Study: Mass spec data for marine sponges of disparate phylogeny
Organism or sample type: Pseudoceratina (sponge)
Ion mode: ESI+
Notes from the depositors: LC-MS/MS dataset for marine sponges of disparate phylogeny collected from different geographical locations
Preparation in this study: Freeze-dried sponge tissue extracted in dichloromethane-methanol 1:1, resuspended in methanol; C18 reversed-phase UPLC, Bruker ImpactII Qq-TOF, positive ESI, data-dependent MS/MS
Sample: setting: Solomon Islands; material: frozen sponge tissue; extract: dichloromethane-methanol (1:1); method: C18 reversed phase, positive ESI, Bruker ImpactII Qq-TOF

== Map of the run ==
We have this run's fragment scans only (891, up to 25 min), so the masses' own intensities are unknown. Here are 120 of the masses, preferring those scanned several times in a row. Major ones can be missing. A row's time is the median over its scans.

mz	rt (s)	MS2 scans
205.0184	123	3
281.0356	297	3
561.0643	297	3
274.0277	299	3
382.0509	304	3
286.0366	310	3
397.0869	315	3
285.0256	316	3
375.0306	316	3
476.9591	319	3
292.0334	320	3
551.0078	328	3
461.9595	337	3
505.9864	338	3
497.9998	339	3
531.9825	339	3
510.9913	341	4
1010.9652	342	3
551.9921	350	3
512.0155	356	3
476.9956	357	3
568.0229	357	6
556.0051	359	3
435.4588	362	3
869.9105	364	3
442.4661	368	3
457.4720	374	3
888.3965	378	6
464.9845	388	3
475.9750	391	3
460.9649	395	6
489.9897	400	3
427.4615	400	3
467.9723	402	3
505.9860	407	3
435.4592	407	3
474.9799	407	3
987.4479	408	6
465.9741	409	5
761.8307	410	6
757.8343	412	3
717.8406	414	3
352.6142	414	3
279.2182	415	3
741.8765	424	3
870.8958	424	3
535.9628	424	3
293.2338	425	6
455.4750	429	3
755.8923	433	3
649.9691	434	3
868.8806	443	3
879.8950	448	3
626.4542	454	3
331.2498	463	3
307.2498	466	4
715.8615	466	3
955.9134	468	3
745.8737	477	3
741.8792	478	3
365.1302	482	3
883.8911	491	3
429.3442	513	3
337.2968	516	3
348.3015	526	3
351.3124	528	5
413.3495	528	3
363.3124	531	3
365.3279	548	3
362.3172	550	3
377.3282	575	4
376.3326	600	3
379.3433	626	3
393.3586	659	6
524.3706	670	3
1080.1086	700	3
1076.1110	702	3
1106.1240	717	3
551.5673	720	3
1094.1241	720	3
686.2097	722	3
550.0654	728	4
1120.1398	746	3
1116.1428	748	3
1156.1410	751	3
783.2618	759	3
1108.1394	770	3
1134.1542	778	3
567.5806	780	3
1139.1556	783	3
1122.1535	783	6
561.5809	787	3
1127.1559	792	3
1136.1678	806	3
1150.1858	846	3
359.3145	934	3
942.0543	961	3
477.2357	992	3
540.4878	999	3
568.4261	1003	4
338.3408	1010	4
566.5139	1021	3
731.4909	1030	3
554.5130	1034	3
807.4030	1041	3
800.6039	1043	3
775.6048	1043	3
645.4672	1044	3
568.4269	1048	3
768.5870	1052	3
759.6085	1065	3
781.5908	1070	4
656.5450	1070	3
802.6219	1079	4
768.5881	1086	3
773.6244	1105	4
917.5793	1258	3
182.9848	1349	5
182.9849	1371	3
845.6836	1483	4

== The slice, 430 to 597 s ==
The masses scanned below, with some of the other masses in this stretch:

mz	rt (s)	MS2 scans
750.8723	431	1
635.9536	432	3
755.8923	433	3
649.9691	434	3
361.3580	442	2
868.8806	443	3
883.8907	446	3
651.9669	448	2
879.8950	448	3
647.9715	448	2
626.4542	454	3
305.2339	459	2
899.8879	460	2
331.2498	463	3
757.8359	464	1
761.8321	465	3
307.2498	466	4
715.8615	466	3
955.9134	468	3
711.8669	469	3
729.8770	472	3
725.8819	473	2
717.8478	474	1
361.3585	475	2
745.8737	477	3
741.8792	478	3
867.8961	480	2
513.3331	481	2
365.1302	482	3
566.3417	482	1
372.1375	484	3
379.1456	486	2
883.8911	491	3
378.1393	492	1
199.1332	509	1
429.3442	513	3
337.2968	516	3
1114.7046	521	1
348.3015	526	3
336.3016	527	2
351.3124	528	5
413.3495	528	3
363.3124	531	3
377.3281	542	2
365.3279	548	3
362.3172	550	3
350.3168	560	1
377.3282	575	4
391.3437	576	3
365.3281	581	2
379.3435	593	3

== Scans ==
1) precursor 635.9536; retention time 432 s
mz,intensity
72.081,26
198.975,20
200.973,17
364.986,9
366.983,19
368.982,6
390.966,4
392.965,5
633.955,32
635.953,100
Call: Reads as inorganic or metal-containing ion.

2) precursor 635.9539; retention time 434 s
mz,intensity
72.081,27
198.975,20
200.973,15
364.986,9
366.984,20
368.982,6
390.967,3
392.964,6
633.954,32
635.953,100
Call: Reads as inorganic or metal-containing ion.

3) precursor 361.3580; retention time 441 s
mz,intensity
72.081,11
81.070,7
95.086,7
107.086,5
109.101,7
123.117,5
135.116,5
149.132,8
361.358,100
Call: C24H45N2+; most likely C24H44N2 as [M+H]+. No structure assigned.
Peak formulas, by exact mass:
  72.081 = C4H10N+
  81.070 = C6H9+
  95.086 = C7H11+
  107.086 = C8H11+
  109.101 = C8H13+
  123.117 = C9H15+
  135.116 = C10H15+
  149.132 = C11H17+
  361.358 = C24H45N2+ (precursor)

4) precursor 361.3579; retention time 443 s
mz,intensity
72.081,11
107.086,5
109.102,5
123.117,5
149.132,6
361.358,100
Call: C24H45N2+; most likely C24H44N2 as [M+H]+. No structure assigned. This scan alone may not settle the call.
Peak formulas, by exact mass:
  72.081 = C4H10N+
  107.086 = C8H11+
  109.102 = C8H13+
  123.117 = C9H15+
  149.132 = C11H17+
  361.358 = C24H45N2+ (precursor)

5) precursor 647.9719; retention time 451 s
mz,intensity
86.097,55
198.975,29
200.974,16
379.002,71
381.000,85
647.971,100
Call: C23H29Br3N3O4+; most likely C23H28Br3N3O4 as [M+H]+. No structure assigned.
Peak formulas, by exact mass:
  86.097 = C5H12N+
  198.975 = C8H8BrO+
  200.974 = C4H10BrO4+
  379.002 = C13H21Br2N2O+
  647.971 = C23H29Br3N3O4+ (precursor)
Structure candidates for C23H28Br3N3O4 [M+H]+, most likely first:
  Aplysamine-2, COc1ccc(CC(=NO)C(=O)NCCc2cc(Br)c(OCCCN(C)C)c(Br)c2)cc1Br: 43%
  something else: 57%

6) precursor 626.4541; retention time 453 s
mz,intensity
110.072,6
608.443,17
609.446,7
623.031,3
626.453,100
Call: Tentative composition C37H60N3O5+. This scan alone may not settle the call.
Peak formulas, by exact mass:
  110.072 = C5H8N3+
  608.443 = C37H58N3O4+
  626.453 = C37H60N3O5+ (precursor)

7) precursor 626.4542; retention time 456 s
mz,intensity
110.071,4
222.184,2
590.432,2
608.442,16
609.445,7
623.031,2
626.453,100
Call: Tentative composition C37H60N3O5+. This scan alone may not settle the call.
Peak formulas, by exact mass:
  110.071 = C5H8N3+
  222.184 = C14H24NO+
  590.432 = C37H56N3O3+
  608.442 = C37H58N3O4+
  626.453 = C37H60N3O5+ (precursor)

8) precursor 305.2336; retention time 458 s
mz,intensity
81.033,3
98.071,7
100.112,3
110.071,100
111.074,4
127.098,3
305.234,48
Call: Candidate ion formulas, none certain: C17H29N4O+ 0.68; C16H33O5+ 0.09. Top candidate: [M+H]+ of C17H28N4O. Under C17H29N4O+: peaks explained: 110.071 C5H8N3+, 98.071 C4H8N3+. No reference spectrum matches.

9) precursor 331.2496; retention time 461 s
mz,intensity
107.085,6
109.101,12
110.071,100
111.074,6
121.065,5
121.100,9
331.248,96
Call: Fragments with one fitting formula: 109.101 C8H13+, 107.085 C8H11+. Candidate ion formulas, none certain: C19H31N4O+ 0.38; C18H35O5+ 0.25. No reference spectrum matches.

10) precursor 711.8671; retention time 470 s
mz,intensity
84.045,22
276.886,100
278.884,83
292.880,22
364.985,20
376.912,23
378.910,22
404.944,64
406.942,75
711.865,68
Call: Fragments with one fitting formula: 84.045 C4H6NO+. Often a marker: 84.045 (glutamate or glutamine fragment); isomers are possible. Formula: undetermined. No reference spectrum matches.

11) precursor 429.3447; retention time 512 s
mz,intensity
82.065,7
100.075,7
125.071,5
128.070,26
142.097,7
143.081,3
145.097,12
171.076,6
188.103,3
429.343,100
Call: C22H45N4O4+; most likely C22H44N4O4 as [M+H]+. No structure assigned. Likely class: Carboxylic acids and derivatives.
Peak formulas, by exact mass:
  82.065 = C5H8N+
  100.075 = C5H10NO+
  125.071 = C6H9N2O+
  128.070 = C6H10NO2+
  142.097 = C6H12N3O+
  143.081 = C6H11N2O2+
  145.097 = C6H13N2O2+
  171.076 = C7H11N2O3+
  188.103 = C7H14N3O3+
  429.343 = C22H45N4O4+ (precursor)

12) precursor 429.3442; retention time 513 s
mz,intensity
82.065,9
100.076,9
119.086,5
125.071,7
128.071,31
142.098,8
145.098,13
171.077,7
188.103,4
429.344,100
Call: C22H45N4O4+; most likely C22H44N4O4 as [M+H]+. No structure assigned. Likely class: Carboxylic acids and derivatives.
Peak formulas, by exact mass:
  82.065 = C5H8N+
  100.076 = C5H10NO+
  119.086 = C9H11+
  125.071 = C6H9N2O+
  128.071 = C6H10NO2+
  142.098 = C6H12N3O+
  145.098 = C6H13N2O2+
  171.077 = C7H11N2O3+
  188.103 = C7H14N3O3+
  429.344 = C22H45N4O4+ (precursor)

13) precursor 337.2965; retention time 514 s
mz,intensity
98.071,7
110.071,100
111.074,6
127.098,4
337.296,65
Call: C19H37N4O+; most likely C19H36N4O as [M+H]+. No structure assigned.
Peak formulas, by exact mass:
  98.071 = C4H8N3+
  110.071 = C5H8N3+
  337.296 = C19H37N4O+ (precursor)
Structure candidates for C19H36N4O [M+H]+, most likely first:
  CCCCCCCCCCCCCC(=O)NCCc1cnc(N)[nH]1 (in silico): 14%
  something else: 86%

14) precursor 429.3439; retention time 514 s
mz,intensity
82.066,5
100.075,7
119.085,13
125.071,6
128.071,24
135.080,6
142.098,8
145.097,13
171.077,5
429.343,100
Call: C22H45N4O4+; most likely C22H44N4O4 as [M+H]+. No structure assigned. Likely class: Carboxylic acids and derivatives.
Peak formulas, by exact mass:
  82.066 = C5H8N+
  100.075 = C5H10NO+
  119.085 = C9H11+
  125.071 = C6H9N2O+
  128.071 = C6H10NO2+
  135.080 = C9H11O+
  142.098 = C6H12N3O+
  145.097 = C6H13N2O2+
  171.077 = C7H11N2O3+
  429.343 = C22H45N4O4+ (precursor)

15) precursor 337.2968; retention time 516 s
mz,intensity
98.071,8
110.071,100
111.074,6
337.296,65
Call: C19H37N4O+; most likely C19H36N4O as [M+H]+. No structure assigned.
Peak formulas, by exact mass:
  98.071 = C4H8N3+
  110.071 = C5H8N3+
  337.296 = C19H37N4O+ (precursor)
Structure candidates for C19H36N4O [M+H]+, most likely first:
  CCCCCCCCCCCCCC(=O)NCCc1cnc(N)[nH]1 (in silico): 14%
  something else: 86%

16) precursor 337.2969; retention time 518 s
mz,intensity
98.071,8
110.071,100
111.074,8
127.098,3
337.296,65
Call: C19H37N4O+; most likely C19H36N4O as [M+H]+. No structure assigned.
Peak formulas, by exact mass:
  98.071 = C4H8N3+
  110.071 = C5H8N3+
  337.296 = C19H37N4O+ (precursor)
Structure candidates for C19H36N4O [M+H]+, most likely first:
  CCCCCCCCCCCCCC(=O)NCCc1cnc(N)[nH]1 (in silico): 14%
  something else: 86%

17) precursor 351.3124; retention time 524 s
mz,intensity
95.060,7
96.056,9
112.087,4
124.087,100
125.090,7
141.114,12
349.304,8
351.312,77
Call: C20H39N4O+; most likely C20H38N4O as [M+H]+. No structure assigned. Likely class: Fatty Acyls.
Peak formulas, by exact mass:
  95.060 = C5H7N2+
  96.056 = C4H6N3+
  112.087 = C5H10N3+
  124.087 = C6H10N3+
  141.114 = C6H13N4+
  351.312 = C20H39N4O+ (precursor)
Structure candidates for C20H38N4O [M+H]+, most likely first:
  CCCCCCCCCCCCCC(=O)NCCCc1cnc(N)[nH]1 (in silico): 14%
  something else: 86%

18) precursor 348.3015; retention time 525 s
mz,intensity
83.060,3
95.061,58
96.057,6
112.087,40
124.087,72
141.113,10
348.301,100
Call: C21H38N3O+; most likely C21H37N3O as [M+H]+. No structure assigned. Likely class: Fatty Acyls.
Peak formulas, by exact mass:
  83.060 = C4H7N2+
  95.061 = C5H7N2+
  112.087 = C5H10N3+
  124.087 = C6H10N3+
  348.301 = C21H38N3O+ (precursor)

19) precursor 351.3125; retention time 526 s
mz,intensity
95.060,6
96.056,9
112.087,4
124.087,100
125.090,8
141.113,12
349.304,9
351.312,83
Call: C20H39N4O+; most likely C20H38N4O as [M+H]+. No structure assigned. Likely class: Fatty Acyls.
Peak formulas, by exact mass:
  95.060 = C5H7N2+
  96.056 = C4H6N3+
  124.087 = C6H10N3+
  141.113 = C6H13N4+
  351.312 = C20H39N4O+ (precursor)
Structure candidates for C20H38N4O [M+H]+, most likely first:
  CCCCCCCCCCCCCC(=O)NCCCc1cnc(N)[nH]1 (in silico): 14%
  something else: 86%

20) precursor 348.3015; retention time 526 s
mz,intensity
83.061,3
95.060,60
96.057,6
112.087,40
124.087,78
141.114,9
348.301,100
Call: C21H38N3O+; most likely C21H37N3O as [M+H]+. No structure assigned. Likely class: Fatty Acyls.
Peak formulas, by exact mass:
  95.060 = C5H7N2+
  112.087 = C5H10N3+
  124.087 = C6H10N3+
  348.301 = C21H38N3O+ (precursor)

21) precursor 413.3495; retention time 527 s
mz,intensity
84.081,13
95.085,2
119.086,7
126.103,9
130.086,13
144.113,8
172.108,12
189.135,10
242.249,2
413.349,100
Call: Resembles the [M+H]+ spectrum of Arg-C15:0 (CCCCCCCCCCCCCCC(=O)NC(CCCNC(=N)N)C(=O)O, m/z 399.3330); the precursor differs by +CH2. (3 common, 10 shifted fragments) Formula C22H44N4O3, [M+H]+. Treat the relationship as a lead only.
Peak formulas, by exact mass:
  84.081 = C5H10N+
  95.085 = C7H11+
  126.103 = C6H12N3+
  130.086 = C6H12NO2+
  144.113 = C6H14N3O+
  172.108 = C7H14N3O2+
  189.135 = C7H17N4O2+
  242.249 = C15H32NO+
  413.349 = C22H45N4O3+ (precursor)

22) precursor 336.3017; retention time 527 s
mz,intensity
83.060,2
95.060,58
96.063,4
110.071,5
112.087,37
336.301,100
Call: C20H38N3O+; most likely C20H37N3O as [M+H]+. No structure assigned. Likely class: Fatty Acyls.
Peak formulas, by exact mass:
  83.060 = C4H7N2+
  95.060 = C5H7N2+
  110.071 = C5H8N3+
  112.087 = C5H10N3+
  336.301 = C20H38N3O+ (precursor)

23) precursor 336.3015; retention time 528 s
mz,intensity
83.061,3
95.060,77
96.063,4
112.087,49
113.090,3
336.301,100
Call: C20H38N3O+; most likely C20H37N3O as [M+H]+. No structure assigned. Likely class: Fatty Acyls.
Peak formulas, by exact mass:
  83.061 = C4H7N2+
  95.060 = C5H7N2+
  112.087 = C5H10N3+
  336.301 = C20H38N3O+ (precursor)

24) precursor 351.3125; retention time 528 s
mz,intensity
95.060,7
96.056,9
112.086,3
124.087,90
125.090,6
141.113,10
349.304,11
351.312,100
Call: C20H39N4O+; most likely C20H38N4O as [M+H]+. No structure assigned. Likely class: Fatty Acyls.
Peak formulas, by exact mass:
  95.060 = C5H7N2+
  96.056 = C4H6N3+
  124.087 = C6H10N3+
  141.113 = C6H13N4+
Structure candidates for C20H38N4O [M+H]+, most likely first:
  CCCCCCCCCCCCCC(=O)NCCCc1cnc(N)[nH]1 (in silico): 14%
  something else: 86%

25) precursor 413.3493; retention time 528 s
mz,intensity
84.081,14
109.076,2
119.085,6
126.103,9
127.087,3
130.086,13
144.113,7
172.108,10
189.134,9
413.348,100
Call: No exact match. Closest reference: Arg-C15:0, CCCCCCCCCCCCCCC(=O)NC(CCCNC(=N)N)C(=O)O ([M+H]+ 399.3330), shifted by +14.0157 (+CH2). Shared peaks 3, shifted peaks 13. So [M+H]+ of C22H44N4O3. The formula is firmer than the structure.
Peak formulas, by exact mass:
  84.081 = C5H10N+
  109.076 = C6H9N2+
  126.103 = C6H12N3+
  127.087 = C6H11N2O+
  130.086 = C6H12NO2+
  144.113 = C6H14N3O+
  172.108 = C7H14N3O2+
  189.134 = C7H17N4O2+
  413.348 = C22H45N4O3+ (precursor)

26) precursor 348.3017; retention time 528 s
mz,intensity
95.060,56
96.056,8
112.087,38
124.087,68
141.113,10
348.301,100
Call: C21H38N3O+; most likely C21H37N3O as [M+H]+. No structure assigned. Likely class: Fatty Acyls.
Peak formulas, by exact mass:
  95.060 = C5H7N2+
  112.087 = C5H10N3+
  124.087 = C6H10N3+
  348.301 = C21H38N3O+ (precursor)

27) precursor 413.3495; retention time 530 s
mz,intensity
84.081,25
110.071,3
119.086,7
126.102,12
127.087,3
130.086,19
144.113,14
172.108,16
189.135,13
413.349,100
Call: C22H45N4O3+; most likely C22H44N4O3 as [M+H]+. No structure assigned. Likely class: Carboxylic acids and derivatives.
Peak formulas, by exact mass:
  84.081 = C5H10N+
  110.071 = C5H8N3+
  119.086 = C9H11+
  126.102 = C6H12N3+
  130.086 = C6H12NO2+
  144.113 = C6H14N3O+
  172.108 = C7H14N3O2+
  189.135 = C7H17N4O2+
  413.349 = C22H45N4O3+ (precursor)
Structure candidates for C22H44N4O3 [M+H]+, most likely first:
  CCCCCCCCCCCCCCC(=O)NC(CCCCN=C(N)N)C(=O)O (in silico): 23%
  something else: 77%

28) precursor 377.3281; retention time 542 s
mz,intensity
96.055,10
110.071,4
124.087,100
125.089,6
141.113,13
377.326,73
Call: C22H41N4O+; most likely C22H40N4O as [M+H]+. No structure assigned.
Peak formulas, by exact mass:
  96.055 = C4H6N3+
  124.087 = C6H10N3+
  141.113 = C6H13N4+
  377.326 = C22H41N4O+ (precursor)
Structure candidates for C22H40N4O [M+H]+, most likely first:
  CCCCCCC=CCCCCCCCC(=O)NCCCc1cnc(N)[nH]1 (in silico): 21%
  something else: 79%

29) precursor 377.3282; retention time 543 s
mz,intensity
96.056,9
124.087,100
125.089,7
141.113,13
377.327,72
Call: C22H41N4O+; most likely C22H40N4O as [M+H]+. No structure assigned.
Peak formulas, by exact mass:
  96.056 = C4H6N3+
  124.087 = C6H10N3+
  141.113 = C6H13N4+
  377.327 = C22H41N4O+ (precursor)
Structure candidates for C22H40N4O [M+H]+, most likely first:
  CCCCCCC=CCCCCCCCC(=O)NCCCc1cnc(N)[nH]1 (in silico): 21%
  something else: 79%

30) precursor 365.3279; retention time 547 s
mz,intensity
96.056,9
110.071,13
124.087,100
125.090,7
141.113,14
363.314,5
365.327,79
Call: C21H41N4O+; most likely C21H40N4O as [M+H]+. No structure assigned.
Peak formulas, by exact mass:
  96.056 = C4H6N3+
  110.071 = C5H8N3+
  124.087 = C6H10N3+
  141.113 = C6H13N4+
  365.327 = C21H41N4O+ (precursor)
Structure candidates for C21H40N4O [M+H]+, most likely first:
  CCCCCCCCCCCCCCC(=O)NCCCc1cnc(N)[nH]1 (in silico): 17%
  something else: 83%

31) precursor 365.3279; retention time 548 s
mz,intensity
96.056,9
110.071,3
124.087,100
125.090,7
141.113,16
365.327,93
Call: C21H41N4O+; most likely C21H40N4O as [M+H]+. No structure assigned.
Peak formulas, by exact mass:
  96.056 = C4H6N3+
  124.087 = C6H10N3+
  141.113 = C6H13N4+
  365.327 = C21H41N4O+ (precursor)
Structure candidates for C21H40N4O [M+H]+, most likely first:
  CCCCCCCCCCCCCCC(=O)NCCCc1cnc(N)[nH]1 (in silico): 17%
  something else: 83%

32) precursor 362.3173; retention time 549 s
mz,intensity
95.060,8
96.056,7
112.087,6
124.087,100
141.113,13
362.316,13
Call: Ion formula C22H40N3O+; adduct and structure open.
Peak formulas, by exact mass:
  95.060 = C5H7N2+
  96.056 = C4H6N3+
  112.087 = C5H10N3+
  124.087 = C6H10N3+
  362.316 = C22H40N3O+ (precursor)
Structure candidates for C22H41N3O2 [M+H-H2O]+, most likely first:
  2-(hexadecylamino)-3-(1H-imidazol-5-yl)propanoic acid, CCCCCCCCCCCCCCCCNC(Cc1cnc[nH]1)C(=O)O: 23%
  something else: 77%

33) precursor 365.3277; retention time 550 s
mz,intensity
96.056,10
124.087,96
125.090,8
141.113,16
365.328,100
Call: C21H41N4O+; most likely C21H40N4O as [M+H]+. No structure assigned.
Peak formulas, by exact mass:
  96.056 = C4H6N3+
  124.087 = C6H10N3+
  141.113 = C6H13N4+
  365.328 = C21H41N4O+ (precursor)
Structure candidates for C21H40N4O [M+H]+, most likely first:
  CCCCCCCCCCCCCCC(=O)NCCCc1cnc(N)[nH]1 (in silico): 17%
  something else: 83%

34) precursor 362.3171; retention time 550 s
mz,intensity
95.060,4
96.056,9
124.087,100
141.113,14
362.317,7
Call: Ion formula C22H40N3O+; adduct and structure open.
Peak formulas, by exact mass:
  95.060 = C5H7N2+
  96.056 = C4H6N3+
  124.087 = C6H10N3+
  362.317 = C22H40N3O+ (precursor)
Structure candidates for C22H41N3O2 [M+H-H2O]+, most likely first:
  2-(hexadecylamino)-3-(1H-imidazol-5-yl)propanoic acid, CCCCCCCCCCCCCCCCNC(Cc1cnc[nH]1)C(=O)O: 23%
  something else: 77%

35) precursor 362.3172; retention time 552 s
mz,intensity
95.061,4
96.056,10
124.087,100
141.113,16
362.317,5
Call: Ion formula C22H40N3O+; adduct and structure open.
Peak formulas, by exact mass:
  96.056 = C4H6N3+
  124.087 = C6H10N3+
  362.317 = C22H40N3O+ (precursor)
Structure candidates for C22H41N3O2 [M+H-H2O]+, most likely first:
  2-(hexadecylamino)-3-(1H-imidazol-5-yl)propanoic acid, CCCCCCCCCCCCCCCCNC(Cc1cnc[nH]1)C(=O)O: 23%
  something else: 77%

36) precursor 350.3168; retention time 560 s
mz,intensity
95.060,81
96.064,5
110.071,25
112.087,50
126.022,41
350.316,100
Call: C21H40N3O+; most likely C21H39N3O as [M+H]+. No structure assigned. Likely class: Fatty Acyls.
Peak formulas, by exact mass:
  95.060 = C5H7N2+
  110.071 = C5H8N3+
  112.087 = C5H10N3+
  350.316 = C21H40N3O+ (precursor)
Structure candidates for C21H39N3O [M+H]+, most likely first:
  histamine-C16:0, CCCCCCCCCCCCCCCC(=O)NCCc1ncc[nH]1: 12%
  something else: 88%

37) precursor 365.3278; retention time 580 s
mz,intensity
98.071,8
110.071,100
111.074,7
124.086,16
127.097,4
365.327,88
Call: C21H41N4O+; most likely C21H40N4O as [M+H]+. No structure assigned. Likely class: Fatty Acyls.
Peak formulas, by exact mass:
  98.071 = C4H8N3+
  110.071 = C5H8N3+
  124.086 = C6H10N3+
  365.327 = C21H41N4O+ (precursor)
Structure candidates for C21H40N4O [M+H]+, most likely first:
  CCCCCCCCCCCCCCCC(=O)NCCc1cnc(N)[nH]1 (in silico): 7%
  CCCCCCCCCCCCCCCC(=O)NCc1cnn(C)c1N (in silico): 3%
  something else: 90%

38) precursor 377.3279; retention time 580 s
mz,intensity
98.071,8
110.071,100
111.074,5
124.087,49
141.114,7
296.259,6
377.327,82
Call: Candidate ion formulas, none certain: C22H41N4O+ 0.15. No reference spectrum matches.

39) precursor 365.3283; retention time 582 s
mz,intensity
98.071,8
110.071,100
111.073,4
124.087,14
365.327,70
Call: C21H41N4O+; most likely C21H40N4O as [M+H]+. No structure assigned.
Peak formulas, by exact mass:
  98.071 = C4H8N3+
  110.071 = C5H8N3+
  124.087 = C6H10N3+
  365.327 = C21H41N4O+ (precursor)
Structure candidates for C21H40N4O [M+H]+, most likely first:
  CCCCCCCCCCCCCCCC(=O)NCCc1cnc(N)[nH]1 (in silico): 7%
  CCCCCCCCCCCCCCCC(=O)NCc1cnn(C)c1N (in silico): 3%
  something else: 90%

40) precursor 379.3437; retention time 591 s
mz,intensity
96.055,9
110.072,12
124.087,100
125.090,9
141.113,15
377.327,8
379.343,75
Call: C22H43N4O+; most likely C22H42N4O as [M+H]+. No structure assigned. Likely class: Fatty Acyls.
Peak formulas, by exact mass:
  96.055 = C4H6N3+
  110.072 = C5H8N3+
  124.087 = C6H10N3+
  141.113 = C6H13N4+
  379.343 = C22H43N4O+ (precursor)
Structure candidates for C22H42N4O [M+H]+, most likely first:
  CCCCCCCCCCCCCCCC(=O)NCCCc1cnc(N)[nH]1 (in silico): 20%
  something else: 80%

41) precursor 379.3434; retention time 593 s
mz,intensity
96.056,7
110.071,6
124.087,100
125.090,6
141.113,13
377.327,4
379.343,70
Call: C22H43N4O+; most likely C22H42N4O as [M+H]+. No structure assigned. Likely class: Fatty Acyls.
Peak formulas, by exact mass:
  96.056 = C4H6N3+
  110.071 = C5H8N3+
  124.087 = C6H10N3+
  141.113 = C6H13N4+
  379.343 = C22H43N4O+ (precursor)
Structure candidates for C22H42N4O [M+H]+, most likely first:
  CCCCCCCCCCCCCCCC(=O)NCCCc1cnc(N)[nH]1 (in silico): 20%
  something else: 80%

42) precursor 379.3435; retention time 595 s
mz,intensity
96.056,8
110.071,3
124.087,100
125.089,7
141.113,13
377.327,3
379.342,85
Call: C22H43N4O+; most likely C22H42N4O as [M+H]+. No structure assigned. Likely class: Fatty Acyls.
Peak formulas, by exact mass:
  96.056 = C4H6N3+
  124.087 = C6H10N3+
  141.113 = C6H13N4+
  379.342 = C22H43N4O+ (precursor)
Structure candidates for C22H42N4O [M+H]+, most likely first:
  CCCCCCCCCCCCCCCC(=O)NCCCc1cnc(N)[nH]1 (in silico): 20%
  something else: 80%

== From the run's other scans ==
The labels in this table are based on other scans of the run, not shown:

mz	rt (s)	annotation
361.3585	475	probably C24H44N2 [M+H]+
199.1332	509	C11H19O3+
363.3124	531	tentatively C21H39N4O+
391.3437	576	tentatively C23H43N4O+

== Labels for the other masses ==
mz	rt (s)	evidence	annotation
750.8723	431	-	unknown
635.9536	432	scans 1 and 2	probably an inorganic or metal-containing ion
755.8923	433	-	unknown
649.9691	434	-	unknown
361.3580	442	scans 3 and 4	probably C24H44N2 [M+H]+
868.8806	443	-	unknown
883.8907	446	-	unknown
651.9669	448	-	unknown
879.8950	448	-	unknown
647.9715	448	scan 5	probably C23H28Br3N3O4 [M+H]+
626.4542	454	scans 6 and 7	tentatively C37H60N3O5+
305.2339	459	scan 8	unknown
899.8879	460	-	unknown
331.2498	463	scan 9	unknown
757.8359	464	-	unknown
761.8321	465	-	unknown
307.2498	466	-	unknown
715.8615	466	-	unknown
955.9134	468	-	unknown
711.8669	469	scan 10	unknown
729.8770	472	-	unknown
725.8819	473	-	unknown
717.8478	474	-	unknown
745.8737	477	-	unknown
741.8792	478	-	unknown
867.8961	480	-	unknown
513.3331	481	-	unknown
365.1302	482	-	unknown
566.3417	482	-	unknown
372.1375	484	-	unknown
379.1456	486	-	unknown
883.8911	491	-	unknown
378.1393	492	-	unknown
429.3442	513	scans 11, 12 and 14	probably C22H44N4O4 [M+H]+
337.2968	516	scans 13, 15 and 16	probably C19H36N4O [M+H]+
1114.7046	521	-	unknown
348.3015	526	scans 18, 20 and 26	probably C21H37N3O [M+H]+
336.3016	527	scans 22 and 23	probably C20H37N3O [M+H]+
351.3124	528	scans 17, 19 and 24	probably C20H38N4O [M+H]+
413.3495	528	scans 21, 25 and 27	probably C22H44N4O3 [M+H]+
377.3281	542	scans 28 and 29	probably C22H40N4O [M+H]+
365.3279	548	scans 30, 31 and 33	probably C21H40N4O [M+H]+
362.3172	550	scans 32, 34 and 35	C22H40N3O+
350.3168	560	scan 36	probably C21H39N3O [M+H]+
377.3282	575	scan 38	unknown
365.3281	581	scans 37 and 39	probably C21H40N4O [M+H]+
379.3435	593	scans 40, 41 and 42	probably C22H42N4O [M+H]+